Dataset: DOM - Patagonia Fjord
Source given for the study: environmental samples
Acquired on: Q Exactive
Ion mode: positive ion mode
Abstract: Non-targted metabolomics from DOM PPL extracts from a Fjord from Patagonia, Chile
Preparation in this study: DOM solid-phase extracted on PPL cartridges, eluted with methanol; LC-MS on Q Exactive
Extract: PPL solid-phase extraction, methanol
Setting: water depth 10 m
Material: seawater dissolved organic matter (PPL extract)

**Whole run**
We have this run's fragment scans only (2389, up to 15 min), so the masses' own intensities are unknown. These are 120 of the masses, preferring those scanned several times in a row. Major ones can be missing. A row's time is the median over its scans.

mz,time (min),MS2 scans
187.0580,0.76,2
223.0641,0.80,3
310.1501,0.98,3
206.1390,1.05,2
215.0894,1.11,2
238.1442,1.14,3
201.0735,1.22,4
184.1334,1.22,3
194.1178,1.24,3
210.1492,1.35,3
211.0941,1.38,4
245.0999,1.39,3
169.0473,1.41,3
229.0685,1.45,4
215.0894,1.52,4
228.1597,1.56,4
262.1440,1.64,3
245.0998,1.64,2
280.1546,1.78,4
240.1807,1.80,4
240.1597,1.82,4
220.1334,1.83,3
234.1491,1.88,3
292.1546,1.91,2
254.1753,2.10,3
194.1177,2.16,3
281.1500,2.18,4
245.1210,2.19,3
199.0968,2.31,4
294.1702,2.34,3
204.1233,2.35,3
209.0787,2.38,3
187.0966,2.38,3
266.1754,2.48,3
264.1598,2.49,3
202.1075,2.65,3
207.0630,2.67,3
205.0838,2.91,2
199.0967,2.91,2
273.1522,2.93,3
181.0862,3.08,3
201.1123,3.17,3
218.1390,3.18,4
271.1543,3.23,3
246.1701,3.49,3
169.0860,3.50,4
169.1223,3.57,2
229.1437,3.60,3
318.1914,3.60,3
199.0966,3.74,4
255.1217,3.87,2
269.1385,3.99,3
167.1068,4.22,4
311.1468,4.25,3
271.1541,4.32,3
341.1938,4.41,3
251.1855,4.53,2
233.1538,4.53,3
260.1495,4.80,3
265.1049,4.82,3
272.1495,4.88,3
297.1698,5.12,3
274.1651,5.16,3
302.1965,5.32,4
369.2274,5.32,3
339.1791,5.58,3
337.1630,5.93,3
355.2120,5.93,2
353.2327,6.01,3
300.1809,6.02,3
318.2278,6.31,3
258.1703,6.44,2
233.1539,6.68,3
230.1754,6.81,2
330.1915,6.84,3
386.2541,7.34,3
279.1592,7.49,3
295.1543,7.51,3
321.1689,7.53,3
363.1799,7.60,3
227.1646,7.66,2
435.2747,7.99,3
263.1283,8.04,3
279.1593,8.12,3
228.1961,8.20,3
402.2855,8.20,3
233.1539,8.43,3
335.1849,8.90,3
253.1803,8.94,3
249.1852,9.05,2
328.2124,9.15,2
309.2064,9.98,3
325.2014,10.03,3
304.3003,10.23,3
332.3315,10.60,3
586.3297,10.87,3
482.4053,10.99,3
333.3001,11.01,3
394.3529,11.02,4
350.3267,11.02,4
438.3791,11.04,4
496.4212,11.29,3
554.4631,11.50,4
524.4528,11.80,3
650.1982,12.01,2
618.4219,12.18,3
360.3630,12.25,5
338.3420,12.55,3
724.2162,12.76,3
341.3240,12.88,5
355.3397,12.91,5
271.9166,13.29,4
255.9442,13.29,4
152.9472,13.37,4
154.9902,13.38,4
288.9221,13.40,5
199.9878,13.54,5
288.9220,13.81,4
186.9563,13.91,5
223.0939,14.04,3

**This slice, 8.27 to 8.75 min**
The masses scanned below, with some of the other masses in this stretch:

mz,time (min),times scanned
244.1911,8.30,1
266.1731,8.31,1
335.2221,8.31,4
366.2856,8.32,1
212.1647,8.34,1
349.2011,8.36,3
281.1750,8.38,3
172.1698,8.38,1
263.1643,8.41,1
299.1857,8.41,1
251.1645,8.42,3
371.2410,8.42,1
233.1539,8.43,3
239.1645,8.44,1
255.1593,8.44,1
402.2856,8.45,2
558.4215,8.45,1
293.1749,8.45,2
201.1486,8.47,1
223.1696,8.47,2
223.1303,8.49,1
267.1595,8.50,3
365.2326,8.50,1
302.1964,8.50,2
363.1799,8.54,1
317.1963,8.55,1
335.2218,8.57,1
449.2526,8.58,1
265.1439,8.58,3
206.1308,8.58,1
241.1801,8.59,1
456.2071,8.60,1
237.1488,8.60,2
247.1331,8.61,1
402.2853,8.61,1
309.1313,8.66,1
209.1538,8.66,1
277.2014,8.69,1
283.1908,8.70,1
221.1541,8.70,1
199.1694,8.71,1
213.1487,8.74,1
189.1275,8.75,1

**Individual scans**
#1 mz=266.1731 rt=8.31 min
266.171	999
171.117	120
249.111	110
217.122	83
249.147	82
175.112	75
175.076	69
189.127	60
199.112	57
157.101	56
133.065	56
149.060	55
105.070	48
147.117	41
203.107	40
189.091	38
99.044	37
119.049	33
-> C13H25NNaO3+; most likely C13H25NO3 as [M+Na]+. No structure assigned. Another ion of the same compound would help confirm this.
Assigned peaks: 266.171 C13H25NNaO3+ (precursor) | 189.127 C13H17O+ | 175.112 C12H15O+ | 171.117 C13H15+ | 157.101 C12H13+ | 147.117 C11H15+ | 133.065 C9H9O+ | 119.049 C8H7O+ | 105.070 C8H9+ | 99.044 C5H7O2+

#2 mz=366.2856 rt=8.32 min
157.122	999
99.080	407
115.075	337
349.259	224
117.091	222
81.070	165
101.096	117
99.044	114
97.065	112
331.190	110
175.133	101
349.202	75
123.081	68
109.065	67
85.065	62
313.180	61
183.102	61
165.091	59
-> C18H40NO6+; most likely C18H36O6 as [M+NH4]+. No structure assigned.
Assigned peaks: 349.259 C18H37O6+ (loss of NH3) | 183.102 C10H15O3+ | 175.133 C9H19O3+ | 165.091 C10H13O2+ | 157.122 C9H17O2+ | 117.091 C6H13O2+ | 115.075 C6H11O2+ | 109.065 C7H9O+ | 101.096 C6H13O+ | 99.080 C6H11O+ | 99.044 C5H7O2+ | 97.065 C6H9O+ | 85.065 C5H9O+ | 81.070 C6H9+
Candidates for C18H36O6 [M+NH4]+, with the chance of each: CC1COC(C)COC(C)COC(C)COC(C)COC(C)CO1, p=0.07 | 1,5,9,13,17,21-hexaoxacyclotetracosane, C1COCCCOCCCOCCCOCCCOCCCOC1, p=0.04 | C=CCOCC(C)OCC(C)OCC(C)OCC(C)OCC(C)O, p=0.04 | other, p=0.85

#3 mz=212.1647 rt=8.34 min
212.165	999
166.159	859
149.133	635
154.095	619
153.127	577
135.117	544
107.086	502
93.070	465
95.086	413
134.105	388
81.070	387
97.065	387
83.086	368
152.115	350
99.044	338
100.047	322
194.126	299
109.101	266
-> Tentative composition C12H22NO2+.
Assigned peaks: 212.165 C12H22NO2+ (precursor) | 166.159 C11H20N+ (loss of CH2O2) | 153.127 C10H17O+ (loss of C2H5NO) | 149.133 C11H17+ (loss of CH5NO2) | 135.117 C10H15+ (loss of C2H7NO2) | 109.101 C8H13+ | 107.086 C8H11+ | 99.044 C5H7O2+ | 97.065 C6H9O+ | 95.086 C7H11+ | 93.070 C7H9+ | 83.086 C6H11+ | 81.070 C6H9+

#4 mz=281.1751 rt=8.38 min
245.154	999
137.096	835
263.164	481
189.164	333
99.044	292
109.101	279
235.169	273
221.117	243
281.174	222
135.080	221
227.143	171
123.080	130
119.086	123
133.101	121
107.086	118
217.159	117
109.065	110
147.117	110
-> Composition C16H25O4+; not identified further.
Assigned peaks: 281.174 C16H25O4+ (precursor) | 263.164 C16H23O3+ (loss of H2O) | 245.154 C16H21O2+ (loss of 2 H2O) | 235.169 C15H23O2+ (loss of CH2O2) | 227.143 C16H19O+ (loss of 3 H2O) | 221.117 C13H17O3+ (loss of C3H8O) | 217.159 C15H21O+ (loss of CH2O2 + H2O) | 189.164 C14H21+ (loss of C2H4O4) | 147.117 C11H15+ | 137.096 C9H13O+ | 119.086 C9H11+ | 109.101 C8H13+ | 109.065 C7H9O+ | 107.086 C8H11+ | 99.044 C5H7O2+

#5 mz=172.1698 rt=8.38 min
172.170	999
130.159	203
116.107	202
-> C10H22NO+; most likely C10H21NO as [M+H]+. No structure assigned. Class: Carboxylic acids and derivatives.
Assigned peaks: 172.170 C10H22NO+ (precursor) | 130.159 C8H20N+ (loss of C2H2O) | 116.107 C6H14NO+ (loss of C4H8)
Candidates for C10H21NO [M+H]+, with the chance of each: N,N-Dibutylacetamide, CCCCN(CCCC)C(C)=O, p=0.39 | other, p=0.61

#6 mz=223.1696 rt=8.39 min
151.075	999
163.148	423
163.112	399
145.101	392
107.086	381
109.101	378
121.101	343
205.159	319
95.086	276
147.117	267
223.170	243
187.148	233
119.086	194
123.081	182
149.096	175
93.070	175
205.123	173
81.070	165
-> C14H23O2+; most likely C14H22O2 as [M+H]+. No structure assigned.
Assigned peaks: 223.170 C14H23O2+ (precursor) | 205.159 C14H21O+ (loss of H2O) | 187.148 C14H19+ (loss of 2 H2O) | 163.148 C12H19+ (loss of C2H4O2) | 163.112 C11H15O+ (loss of C3H8O) | 151.075 C9H11O2+ (loss of C5H12) | 147.117 C11H15+ (loss of C3H8O2) | 145.101 C11H13+ | 119.086 C9H11+ | 109.101 C8H13+ | 107.086 C8H11+ | 95.086 C7H11+ | 93.070 C7H9+ | 81.070 C6H9+

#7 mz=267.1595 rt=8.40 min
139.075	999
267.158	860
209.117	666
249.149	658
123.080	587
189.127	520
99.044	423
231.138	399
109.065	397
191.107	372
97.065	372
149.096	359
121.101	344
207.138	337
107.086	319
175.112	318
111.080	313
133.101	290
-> Composition C15H23O4+; not identified further.
Assigned peaks: 267.158 C15H23O4+ (precursor) | 249.149 C15H21O3+ (loss of H2O) | 231.138 C15H19O2+ (loss of 2 H2O) | 209.117 C12H17O3+ (loss of C3H6O) | 207.138 C13H19O2+ (loss of C2H4O2) | 191.107 C12H15O2+ (loss of C3H8O2) | 189.127 C13H17O+ (loss of C2H6O3) | 175.112 C12H15O+ (loss of C3H8O3) | 139.075 C8H11O2+ | 111.080 C7H11O+ | 109.065 C7H9O+ | 107.086 C8H11+ | 99.044 C5H7O2+ | 97.065 C6H9O+

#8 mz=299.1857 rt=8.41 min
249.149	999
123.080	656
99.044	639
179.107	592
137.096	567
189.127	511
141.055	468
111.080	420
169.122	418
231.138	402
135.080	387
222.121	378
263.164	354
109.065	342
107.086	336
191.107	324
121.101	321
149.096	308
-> C16H27O5+; most likely C16H26O5 as [M+H]+. No structure assigned.
Assigned peaks: 263.164 C16H23O3+ (loss of 2 H2O) | 249.149 C15H21O3+ | 231.138 C15H19O2+ | 189.127 C13H17O+ | 179.107 C11H15O2+ | 169.122 C10H17O2+ | 141.055 C7H9O3+ | 137.096 C9H13O+ | 111.080 C7H11O+ | 109.065 C7H9O+ | 107.086 C8H11+ | 99.044 C5H7O2+

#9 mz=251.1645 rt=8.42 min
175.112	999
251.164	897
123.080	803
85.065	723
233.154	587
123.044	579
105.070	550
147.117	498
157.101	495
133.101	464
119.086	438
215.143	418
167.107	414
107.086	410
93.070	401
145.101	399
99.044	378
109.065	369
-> C15H23O3+; most likely C15H22O3 as [M+H]+. No structure assigned.
Assigned peaks: 251.164 C15H23O3+ (precursor) | 233.154 C15H21O2+ (loss of H2O) | 215.143 C15H19O+ (loss of 2 H2O) | 175.112 C12H15O+ (loss of C3H8O2) | 167.107 C10H15O2+ (loss of C5H8O) | 157.101 C12H13+ | 147.117 C11H15+ | 145.101 C11H13+ | 123.044 C7H7O2+ | 119.086 C9H11+ | 109.065 C7H9O+ | 107.086 C8H11+ | 105.070 C8H9+ | 99.044 C5H7O2+ | 93.070 C7H9+ | 85.065 C5H9O+

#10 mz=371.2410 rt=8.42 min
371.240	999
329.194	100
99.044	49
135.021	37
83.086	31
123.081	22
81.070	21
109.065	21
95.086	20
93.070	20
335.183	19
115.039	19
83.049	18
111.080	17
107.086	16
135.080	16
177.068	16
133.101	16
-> C18H36NaO6+; most likely C18H36O6 as [M+Na]+. No structure assigned. Another ion of the same compound would help confirm this.
Assigned peaks: 371.240 C18H36NaO6+ (precursor) | 329.194 C15H30NaO6+ (loss of C3H6) | 115.039 C5H7O3+ | 111.080 C7H11O+ | 109.065 C7H9O+ | 107.086 C8H11+ | 99.044 C5H7O2+ | 95.086 C7H11+ | 93.070 C7H9+ | 83.086 C6H11+ | 83.049 C5H7O+ | 81.070 C6H9+

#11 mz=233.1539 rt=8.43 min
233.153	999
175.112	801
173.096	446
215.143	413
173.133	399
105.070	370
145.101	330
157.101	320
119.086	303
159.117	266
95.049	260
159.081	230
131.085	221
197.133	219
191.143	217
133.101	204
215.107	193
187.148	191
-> Composition C15H21O2+; not identified further.
Assigned peaks: 233.153 C15H21O2+ (precursor) | 215.143 C15H19O+ (loss of H2O) | 197.133 C15H17+ (loss of 2 H2O) | 191.143 C13H19O+ (loss of C2H2O) | 187.148 C14H19+ (loss of CH2O2) | 175.112 C12H15O+ (loss of C3H6O) | 173.133 C13H17+ (loss of C2H4O2) | 173.096 C12H13O+ (loss of C3H8O) | 159.117 C12H15+ (loss of C3H6O2) | 159.081 C11H11O+ (loss of C4H10O) | 157.101 C12H13+ (loss of C3H8O2) | 145.101 C11H13+ (loss of C4H8O2) | 131.085 C10H11+ | 119.086 C9H11+ | 105.070 C8H9+ | 95.049 C6H7O+

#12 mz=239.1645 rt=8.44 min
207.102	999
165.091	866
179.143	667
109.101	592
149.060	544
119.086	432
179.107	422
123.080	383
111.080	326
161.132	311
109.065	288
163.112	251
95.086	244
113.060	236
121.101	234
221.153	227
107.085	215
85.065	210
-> C14H23O3+; most likely C14H22O3 as [M+H]+. No structure assigned.
Assigned peaks: 221.153 C14H21O2+ (loss of H2O) | 179.143 C12H19O+ (loss of C2H4O2) | 179.107 C11H15O2+ (loss of C3H8O) | 165.091 C10H13O2+ (loss of C4H10O) | 163.112 C11H15O+ (loss of C3H8O2) | 161.132 C12H17+ (loss of C2H6O3) | 119.086 C9H11+ | 113.060 C6H9O2+ | 111.080 C7H11O+ | 109.101 C8H13+ | 109.065 C7H9O+ | 107.085 C8H11+ | 95.086 C7H11+ | 85.065 C5H9O+

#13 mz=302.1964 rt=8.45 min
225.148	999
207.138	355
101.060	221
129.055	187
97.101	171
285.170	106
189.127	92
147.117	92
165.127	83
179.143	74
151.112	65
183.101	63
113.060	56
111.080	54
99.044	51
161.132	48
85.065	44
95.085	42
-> Composition C15H28NO5+; not identified further.
Assigned peaks: 285.170 C15H25O5+ (loss of NH3) | 225.148 C13H21O3+ (loss of C2H7NO2) | 207.138 C13H19O2+ | 189.127 C13H17O+ | 183.101 C10H15O3+ | 179.143 C12H19O+ | 165.127 C11H17O+ | 161.132 C12H17+ | 151.112 C10H15O+ | 147.117 C11H15+ | 129.055 C6H9O3+ | 113.060 C6H9O2+ | 111.080 C7H11O+ | 101.060 C5H9O2+ | 99.044 C5H7O2+ | 97.101 C7H13+ | 95.085 C7H11+ | 85.065 C5H9O+

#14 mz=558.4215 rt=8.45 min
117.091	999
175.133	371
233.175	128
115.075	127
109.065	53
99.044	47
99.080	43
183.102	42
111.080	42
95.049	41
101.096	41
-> [M+NH4]+ of C27H56O10; best candidate, uncertain: PPG (9), CC(O)COC(C)COC(C)COC(C)COC(C)COC(C)COC(C)COC(C)COC(C)CO.
Assigned peaks: 233.175 C12H25O4+ | 183.102 C10H15O3+ | 175.133 C9H19O3+ | 117.091 C6H13O2+ | 115.075 C6H11O2+ | 111.080 C7H11O+ | 109.065 C7H9O+ | 101.096 C6H13O+ | 99.080 C6H11O+ | 99.044 C5H7O2+ | 95.049 C6H7O+
Candidates for C27H56O10 [M+NH4]+, with the chance of each: PPG (9), CC(O)COC(C)COC(C)COC(C)COC(C)COC(C)COC(C)COC(C)COC(C)CO, p=0.64 | other, p=0.36

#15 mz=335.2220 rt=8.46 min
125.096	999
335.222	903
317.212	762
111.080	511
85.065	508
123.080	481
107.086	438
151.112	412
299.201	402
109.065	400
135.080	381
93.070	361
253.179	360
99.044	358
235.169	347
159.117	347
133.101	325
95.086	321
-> Composition C20H31O4+; not identified further.
Assigned peaks: 335.222 C20H31O4+ (precursor) | 317.212 C20H29O3+ (loss of H2O) | 299.201 C20H27O2+ (loss of 2 H2O) | 253.179 C15H25O3+ (loss of C5H6O) | 235.169 C15H23O2+ | 159.117 C12H15+ | 151.112 C10H15O+ | 111.080 C7H11O+ | 109.065 C7H9O+ | 107.086 C8H11+ | 99.044 C5H7O2+ | 95.086 C7H11+ | 93.070 C7H9+ | 85.065 C5H9O+

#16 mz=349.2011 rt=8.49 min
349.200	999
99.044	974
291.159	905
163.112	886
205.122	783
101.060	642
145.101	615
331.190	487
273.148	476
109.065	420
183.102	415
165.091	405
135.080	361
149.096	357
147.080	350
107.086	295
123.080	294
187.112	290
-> Composition C20H29O5+; not identified further.
Assigned peaks: 349.200 C20H29O5+ (precursor) | 331.190 C20H27O4+ (loss of H2O) | 291.159 C17H23O4+ (loss of C3H6O) | 273.148 C17H21O3+ (loss of C3H8O2) | 205.122 C13H17O2+ | 187.112 C13H15O+ | 183.102 C10H15O3+ | 165.091 C10H13O2+ | 163.112 C11H15O+ | 147.080 C10H11O+ | 145.101 C11H13+ | 109.065 C7H9O+ | 107.086 C8H11+ | 101.060 C5H9O2+ | 99.044 C5H7O2+

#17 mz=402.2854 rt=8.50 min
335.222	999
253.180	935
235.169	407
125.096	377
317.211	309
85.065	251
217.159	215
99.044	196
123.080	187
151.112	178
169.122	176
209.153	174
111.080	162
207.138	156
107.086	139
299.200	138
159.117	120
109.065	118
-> C21H40NO6+; most likely C21H36O6 as [M+NH4]+. No structure assigned.
Assigned peaks: 335.222 C20H31O4+ | 317.211 C20H29O3+ | 299.200 C20H27O2+ | 253.180 C15H25O3+ | 217.159 C15H21O+ | 209.153 C13H21O2+ | 207.138 C13H19O2+ | 169.122 C10H17O2+ | 159.117 C12H15+ | 151.112 C10H15O+ | 111.080 C7H11O+ | 109.065 C7H9O+ | 107.086 C8H11+ | 99.044 C5H7O2+ | 85.065 C5H9O+

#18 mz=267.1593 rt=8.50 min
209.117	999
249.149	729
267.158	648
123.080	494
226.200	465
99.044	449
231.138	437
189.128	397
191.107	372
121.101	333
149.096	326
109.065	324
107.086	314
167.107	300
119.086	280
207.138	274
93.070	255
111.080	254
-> Composition C15H23O4+; not identified further.
Assigned peaks: 267.158 C15H23O4+ (precursor) | 249.149 C15H21O3+ (loss of H2O) | 231.138 C15H19O2+ (loss of 2 H2O) | 209.117 C12H17O3+ (loss of C3H6O) | 207.138 C13H19O2+ (loss of C2H4O2) | 191.107 C12H15O2+ (loss of C3H8O2) | 189.128 C13H17O+ (loss of C2H6O3) | 167.107 C10H15O2+ | 119.086 C9H11+ | 111.080 C7H11O+ | 109.065 C7H9O+ | 107.086 C8H11+ | 99.044 C5H7O2+ | 93.070 C7H9+

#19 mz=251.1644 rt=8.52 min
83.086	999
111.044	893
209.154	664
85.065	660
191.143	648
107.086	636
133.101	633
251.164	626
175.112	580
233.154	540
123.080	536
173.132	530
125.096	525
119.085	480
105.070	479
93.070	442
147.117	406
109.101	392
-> C15H23O3+; most likely C15H22O3 as [M+H]+. No structure assigned.
Assigned peaks: 251.164 C15H23O3+ (precursor) | 233.154 C15H21O2+ (loss of H2O) | 209.154 C13H21O2+ (loss of C2H2O) | 191.143 C13H19O+ (loss of C2H4O2) | 175.112 C12H15O+ (loss of C3H8O2) | 173.132 C13H17+ (loss of C2H6O3) | 147.117 C11H15+ | 119.085 C9H11+ | 111.044 C6H7O2+ | 109.101 C8H13+ | 107.086 C8H11+ | 105.070 C8H9+ | 93.070 C7H9+ | 85.065 C5H9O+ | 83.086 C6H11+

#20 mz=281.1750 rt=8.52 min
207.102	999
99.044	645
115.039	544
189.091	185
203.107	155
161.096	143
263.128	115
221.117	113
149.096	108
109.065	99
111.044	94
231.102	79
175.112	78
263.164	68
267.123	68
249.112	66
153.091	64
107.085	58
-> Composition C16H25O4+; not identified further.
Assigned peaks: 263.164 C16H23O3+ (loss of H2O) | 221.117 C13H17O3+ (loss of C3H8O) | 207.102 C12H15O3+ (loss of C4H10O) | 203.107 C13H15O2+ | 175.112 C12H15O+ | 161.096 C11H13O+ | 153.091 C9H13O2+ | 115.039 C5H7O3+ | 111.044 C6H7O2+ | 109.065 C7H9O+ | 107.085 C8H11+ | 99.044 C5H7O2+

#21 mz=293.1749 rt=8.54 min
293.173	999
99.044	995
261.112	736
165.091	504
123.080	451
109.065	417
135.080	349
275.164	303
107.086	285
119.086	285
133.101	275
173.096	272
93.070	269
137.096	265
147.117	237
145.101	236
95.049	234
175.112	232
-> Composition C17H25O4+; not identified further.
Assigned peaks: 293.173 C17H25O4+ (precursor) | 275.164 C17H23O3+ (loss of H2O) | 175.112 C12H15O+ | 173.096 C12H13O+ | 165.091 C10H13O2+ | 147.117 C11H15+ | 145.101 C11H13+ | 137.096 C9H13O+ | 119.086 C9H11+ | 109.065 C7H9O+ | 107.086 C8H11+ | 99.044 C5H7O2+ | 95.049 C6H7O+ | 93.070 C7H9+

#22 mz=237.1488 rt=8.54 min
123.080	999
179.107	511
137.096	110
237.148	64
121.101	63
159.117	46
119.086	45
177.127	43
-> Composition C14H21O3+; not identified further.
Assigned peaks: 237.148 C14H21O3+ (precursor) | 179.107 C11H15O2+ (loss of C3H6O) | 177.127 C12H17O+ (loss of C2H4O2) | 159.117 C12H15+ (loss of C2H6O3) | 137.096 C9H13O+ | 119.086 C9H11+

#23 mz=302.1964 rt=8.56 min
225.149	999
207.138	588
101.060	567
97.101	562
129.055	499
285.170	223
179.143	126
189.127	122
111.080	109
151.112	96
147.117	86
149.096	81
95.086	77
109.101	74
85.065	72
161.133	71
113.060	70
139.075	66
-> C15H28NO5+; most likely C15H24O5 as [M+NH4]+. No structure assigned.
Assigned peaks: 285.170 C15H25O5+ (loss of NH3) | 225.149 C13H21O3+ (loss of C2H7NO2) | 207.138 C13H19O2+ | 189.127 C13H17O+ | 179.143 C12H19O+ | 161.133 C12H17+ | 151.112 C10H15O+ | 147.117 C11H15+ | 139.075 C8H11O2+ | 129.055 C6H9O3+ | 113.060 C6H9O2+ | 111.080 C7H11O+ | 109.101 C8H13+ | 101.060 C5H9O2+ | 97.101 C7H13+ | 95.086 C7H11+ | 85.065 C5H9O+

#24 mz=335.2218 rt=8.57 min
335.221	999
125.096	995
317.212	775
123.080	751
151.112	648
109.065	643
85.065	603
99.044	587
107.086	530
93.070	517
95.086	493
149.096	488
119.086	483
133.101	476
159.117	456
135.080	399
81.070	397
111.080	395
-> Composition C20H31O4+; not identified further.
Assigned peaks: 335.221 C20H31O4+ (precursor) | 317.212 C20H29O3+ (loss of H2O) | 159.117 C12H15+ | 151.112 C10H15O+ | 119.086 C9H11+ | 111.080 C7H11O+ | 109.065 C7H9O+ | 107.086 C8H11+ | 99.044 C5H7O2+ | 95.086 C7H11+ | 93.070 C7H9+ | 85.065 C5H9O+ | 81.070 C6H9+

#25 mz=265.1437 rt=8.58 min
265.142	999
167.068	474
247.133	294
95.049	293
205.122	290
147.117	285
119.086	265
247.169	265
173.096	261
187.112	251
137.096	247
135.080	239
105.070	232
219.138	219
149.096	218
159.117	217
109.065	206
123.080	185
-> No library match. Formula: undetermined. Losses from the precursor: H2O to 247.133, CH2O2 to 219.138, C2H4O2 to 205.122, C6H10O4 to 119.086. Small ions: 159.117 C12H15+, 147.117 C11H15+, 137.096 C9H13O+, 119.086 C9H11+, 109.065 C7H9O+, 105.070 C8H9+, 95.049 C6H7O+.

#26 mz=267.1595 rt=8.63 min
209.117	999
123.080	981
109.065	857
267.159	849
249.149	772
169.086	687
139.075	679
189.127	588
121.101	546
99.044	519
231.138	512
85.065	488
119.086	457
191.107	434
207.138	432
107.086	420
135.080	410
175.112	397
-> Composition C15H23O4+; not identified further.
Assigned peaks: 267.159 C15H23O4+ (precursor) | 249.149 C15H21O3+ (loss of H2O) | 231.138 C15H19O2+ (loss of 2 H2O) | 209.117 C12H17O3+ (loss of C3H6O) | 207.138 C13H19O2+ (loss of C2H4O2) | 191.107 C12H15O2+ (loss of C3H8O2) | 189.127 C13H17O+ (loss of C2H6O3) | 175.112 C12H15O+ (loss of C3H8O3) | 169.086 C9H13O3+ (loss of C6H10O) | 139.075 C8H11O2+ | 119.086 C9H11+ | 109.065 C7H9O+ | 107.086 C8H11+ | 99.044 C5H7O2+ | 85.065 C5H9O+

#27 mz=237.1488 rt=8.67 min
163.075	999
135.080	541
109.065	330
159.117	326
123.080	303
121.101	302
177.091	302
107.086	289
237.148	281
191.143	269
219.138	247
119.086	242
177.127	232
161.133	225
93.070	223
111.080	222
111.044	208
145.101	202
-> C14H21O3+; most likely C14H20O3 as [M+H]+. No structure assigned.
Assigned peaks: 237.148 C14H21O3+ (precursor) | 219.138 C14H19O2+ (loss of H2O) | 191.143 C13H19O+ (loss of CH2O2) | 177.127 C12H17O+ (loss of C2H4O2) | 177.091 C11H13O2+ (loss of C3H8O) | 163.075 C10H11O2+ (loss of C4H10O) | 161.133 C12H17+ (loss of C2H4O3) | 159.117 C12H15+ (loss of C2H6O3) | 145.101 C11H13+ (loss of C3H8O3) | 119.086 C9H11+ | 111.080 C7H11O+ | 111.044 C6H7O2+ | 109.065 C7H9O+ | 107.086 C8H11+ | 93.070 C7H9+

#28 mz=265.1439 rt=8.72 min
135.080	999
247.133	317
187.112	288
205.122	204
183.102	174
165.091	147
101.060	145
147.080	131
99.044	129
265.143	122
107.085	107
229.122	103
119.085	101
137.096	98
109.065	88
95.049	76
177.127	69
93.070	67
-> Composition C15H21O4+; not identified further.
Assigned peaks: 265.143 C15H21O4+ (precursor) | 247.133 C15H19O3+ (loss of H2O) | 229.122 C15H17O2+ (loss of 2 H2O) | 205.122 C13H17O2+ (loss of C2H4O2) | 187.112 C13H15O+ (loss of C2H6O3) | 183.102 C10H15O3+ (loss of C5H6O) | 177.127 C12H17O+ (loss of C3H4O3) | 165.091 C10H13O2+ | 147.080 C10H11O+ | 137.096 C9H13O+ | 119.085 C9H11+ | 109.065 C7H9O+ | 107.085 C8H11+ | 101.060 C5H9O2+ | 99.044 C5H7O2+ | 95.049 C6H7O+ | 93.070 C7H9+

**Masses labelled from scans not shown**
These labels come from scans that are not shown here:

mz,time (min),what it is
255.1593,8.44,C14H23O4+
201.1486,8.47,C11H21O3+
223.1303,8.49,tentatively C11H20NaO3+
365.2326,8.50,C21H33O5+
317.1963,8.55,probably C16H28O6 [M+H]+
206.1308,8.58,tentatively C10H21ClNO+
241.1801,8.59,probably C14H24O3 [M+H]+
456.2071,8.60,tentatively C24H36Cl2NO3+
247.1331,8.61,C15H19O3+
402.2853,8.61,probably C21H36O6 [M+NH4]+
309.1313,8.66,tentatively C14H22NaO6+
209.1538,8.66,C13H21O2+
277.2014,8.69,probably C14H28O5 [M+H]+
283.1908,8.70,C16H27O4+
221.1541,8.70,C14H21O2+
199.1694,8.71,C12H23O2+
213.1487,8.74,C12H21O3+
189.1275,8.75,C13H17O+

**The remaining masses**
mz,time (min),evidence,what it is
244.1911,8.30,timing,probably [M+H]+ of the molecule that gives 266.1731 (C13H25NO3)
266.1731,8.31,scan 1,probably C13H25NO3 [M+Na]+
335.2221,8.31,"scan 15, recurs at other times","C20H31O4+ (perhaps background, or a peak's tail)"
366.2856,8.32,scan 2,probably C18H36O6 [M+NH4]+
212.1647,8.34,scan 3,tentatively C12H22NO2+
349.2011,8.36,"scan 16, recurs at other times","C20H29O5+ (perhaps background, or a peak's tail)"
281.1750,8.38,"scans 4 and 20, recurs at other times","C16H25O4+ (perhaps background, or a peak's tail)"
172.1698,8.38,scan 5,probably C10H21NO [M+H]+
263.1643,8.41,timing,probably [M+H-2H2O]+ of the molecule that gives 299.1857 (C16H26O5)
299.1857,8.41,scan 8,probably C16H26O5 [M+H]+
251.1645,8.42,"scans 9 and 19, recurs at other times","probably C15H22O3 [M+H]+ (perhaps background, or a peak's tail)"
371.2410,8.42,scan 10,probably C18H36O6 [M+Na]+
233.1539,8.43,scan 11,C15H21O2+
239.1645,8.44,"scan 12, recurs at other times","probably C14H22O3 [M+H]+ (perhaps background, or a peak's tail)"
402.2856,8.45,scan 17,probably C21H36O6 [M+NH4]+
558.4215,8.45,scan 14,"tentatively PPG (9), C27H56O10 [M+NH4]+, usually a lab contaminant"
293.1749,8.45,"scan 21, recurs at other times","C17H25O4+ (perhaps background, or a peak's tail)"
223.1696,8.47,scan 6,probably C14H22O2 [M+H]+
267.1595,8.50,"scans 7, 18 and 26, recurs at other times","C15H23O4+ (perhaps background, or a peak's tail)"
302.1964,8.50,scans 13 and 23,probably C15H24O5 [M+NH4]+
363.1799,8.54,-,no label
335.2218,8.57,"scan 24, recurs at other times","C20H31O4+ (perhaps background, or a peak's tail)"
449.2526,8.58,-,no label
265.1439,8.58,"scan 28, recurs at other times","C15H21O4+ (perhaps background, or a peak's tail)"
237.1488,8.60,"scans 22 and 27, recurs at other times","probably C14H20O3 [M+H]+ (perhaps background, or a peak's tail)"

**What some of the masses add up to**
- At 8.31 min, 2 masses probably come from one molecule, C13H25NO3: 266.1731 [M+Na]+ and 244.1911 [M+H]+.
- At 8.41 min, 2 masses probably come from one molecule, C16H26O5: 299.1857 [M+H]+ and 263.1643 [M+H-2H2O]+.